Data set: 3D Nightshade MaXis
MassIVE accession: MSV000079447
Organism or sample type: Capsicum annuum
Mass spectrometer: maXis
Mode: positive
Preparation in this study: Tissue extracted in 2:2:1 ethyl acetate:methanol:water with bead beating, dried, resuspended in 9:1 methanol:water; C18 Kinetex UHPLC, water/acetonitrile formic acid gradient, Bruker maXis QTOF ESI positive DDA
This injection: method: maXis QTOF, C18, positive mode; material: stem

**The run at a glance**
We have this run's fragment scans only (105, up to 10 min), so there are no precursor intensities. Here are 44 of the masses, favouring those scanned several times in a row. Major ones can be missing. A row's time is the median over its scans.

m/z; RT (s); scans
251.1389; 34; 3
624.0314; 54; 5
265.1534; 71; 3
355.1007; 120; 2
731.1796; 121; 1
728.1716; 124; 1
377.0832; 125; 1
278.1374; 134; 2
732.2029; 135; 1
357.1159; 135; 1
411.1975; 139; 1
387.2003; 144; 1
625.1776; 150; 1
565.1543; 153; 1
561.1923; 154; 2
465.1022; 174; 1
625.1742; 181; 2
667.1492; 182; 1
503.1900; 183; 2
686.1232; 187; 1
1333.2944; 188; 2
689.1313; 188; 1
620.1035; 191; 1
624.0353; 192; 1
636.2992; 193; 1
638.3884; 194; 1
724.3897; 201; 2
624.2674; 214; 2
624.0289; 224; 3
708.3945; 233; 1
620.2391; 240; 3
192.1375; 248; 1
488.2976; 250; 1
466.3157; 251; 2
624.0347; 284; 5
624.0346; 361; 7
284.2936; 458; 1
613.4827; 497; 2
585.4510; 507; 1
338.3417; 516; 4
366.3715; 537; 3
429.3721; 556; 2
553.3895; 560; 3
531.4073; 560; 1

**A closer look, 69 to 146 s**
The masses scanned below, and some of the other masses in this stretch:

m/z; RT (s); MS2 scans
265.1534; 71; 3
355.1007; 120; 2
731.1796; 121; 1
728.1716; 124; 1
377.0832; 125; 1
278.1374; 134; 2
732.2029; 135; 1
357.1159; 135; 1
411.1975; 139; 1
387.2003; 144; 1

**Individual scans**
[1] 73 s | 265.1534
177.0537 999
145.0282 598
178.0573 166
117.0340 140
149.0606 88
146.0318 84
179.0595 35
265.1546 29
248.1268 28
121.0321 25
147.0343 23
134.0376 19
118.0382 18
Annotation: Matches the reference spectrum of Feruloylputrescine. Formula C14H20N2O3, ion [M+H]+, structure C(=Cc1ccc(O)c(OC)c1)C(=O)NCCCCN. (Cinnamic acids and derivatives).
Fragment ions:
  m/z 117.0340 C8H5O+
  m/z 145.0282 C9H5O2+
  m/z 149.0606 C9H9O2+ from *C=Cc1ccc(O)c(OC)c1
  m/z 177.0537 C10H9O3+ feruloyl acylium
  m/z 248.1268 C14H18NO3+
  m/z 265.1546 precursor

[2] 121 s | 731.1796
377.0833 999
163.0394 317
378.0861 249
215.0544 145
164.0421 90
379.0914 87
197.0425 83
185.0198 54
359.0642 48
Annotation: The ion is C32H36NaO18+. Estimated probability 1.00. Likely class: Organooxygen compounds.
Fragment ions:
  m/z 163.0394 C9H7O3+
  m/z 185.0198 C9H6NaO3+
  m/z 197.0425 C7H10NaO5+
  m/z 215.0544 C9H11O6+

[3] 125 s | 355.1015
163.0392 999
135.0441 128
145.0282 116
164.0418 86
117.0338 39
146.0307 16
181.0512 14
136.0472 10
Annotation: Chlorogenic Acid, C16H18O9, [M+H]+, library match (level 2). SMILES C1(O)CC(O)(C(=O)O)CC(OC(=O)C=Cc2ccc(O)c(O)c2)C1O The isomer Cryptochlorogenic acid (O=C(C=Cc1ccc(O)c(O)c1)OC1C(O)CC(O)(C(=O)O)CC1O) fits about as well. Class: Organooxygen compounds.
Fragment ions:
  m/z 117.0338 C8H5O+
  m/z 135.0441 C8H7O2+
  m/z 145.0282 C9H5O2+
  m/z 163.0392 C9H7O3+

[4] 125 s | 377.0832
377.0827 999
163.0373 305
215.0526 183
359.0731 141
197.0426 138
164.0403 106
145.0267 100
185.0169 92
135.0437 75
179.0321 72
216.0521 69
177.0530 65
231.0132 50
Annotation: Level 3: C16H18O9 | [M+Na]+ | Chlorogenic Acid or isomer | O=C(C=Cc1ccc(O)c(O)c1)OC1CC(O)(C(=O)O)CC(O)C1O Ambiguous: Cryptochlorogenic acid (O=C(C=Cc1ccc(O)c(O)c1)OC1C(O)CC(O)(C(=O)O)CC1O) fits too. Compound class: Organic oxygen compounds / Organooxygen compounds.
Fragment ions:
  m/z 163.0373 C7H8NaO3+
  m/z 179.0321 C7H8NaO4+
  m/z 197.0426 C7H10NaO5+
  m/z 215.0526 C7H12NaO6+
  m/z 359.0731 C16H16NaO8+
  m/z 377.0827 precursor

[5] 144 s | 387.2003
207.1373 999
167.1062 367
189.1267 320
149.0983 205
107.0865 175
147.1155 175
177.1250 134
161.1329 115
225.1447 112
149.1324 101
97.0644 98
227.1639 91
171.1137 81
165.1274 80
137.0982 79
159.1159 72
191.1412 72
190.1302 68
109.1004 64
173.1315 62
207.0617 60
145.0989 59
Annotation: Ion C19H31O8+, likely [M+H]+ of C19H30O8; structure open. Estimated probability 0.91.
Fragment ions:
  m/z 97.0644 C6H9O+
  m/z 107.0865 C8H11+
  m/z 109.1004 C8H13+
  m/z 147.1155 C11H15+
  m/z 149.1324 C11H17+
  m/z 159.1159 C12H15+
  m/z 161.1329 C12H17+
  m/z 165.1274 C11H17O+
  m/z 167.1062 C10H15O2+
  m/z 173.1315 C13H17+
  m/z 189.1267 C13H17O+
  m/z 207.1373 C13H19O2+
  m/z 227.1639 C13H23O3+

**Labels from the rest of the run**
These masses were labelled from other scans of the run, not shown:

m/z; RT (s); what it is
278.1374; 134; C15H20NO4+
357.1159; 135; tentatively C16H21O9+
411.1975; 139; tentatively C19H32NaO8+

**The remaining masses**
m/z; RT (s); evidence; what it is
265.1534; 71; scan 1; putatively Feruloylputrescine, C14H20N2O3 [M+H]+
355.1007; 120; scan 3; putatively Chlorogenic Acid or an isomer, C16H18O9 [M+H]+
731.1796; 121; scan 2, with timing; probably [2M+Na]+ of the molecule that gives 355.1007 (putatively Chlorogenic Acid or an isomer)
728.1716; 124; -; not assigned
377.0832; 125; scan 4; tentatively Chlorogenic Acid or an isomer, C16H18O9 [M+Na]+
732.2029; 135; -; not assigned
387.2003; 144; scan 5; probably C19H30O8 [M+H]+

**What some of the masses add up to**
- At 120 s, 2 masses probably come from one molecule, putatively Chlorogenic Acid or an isomer (C16H18O9): 355.1007 [M+H]+ and 731.1796 [2M+Na]+.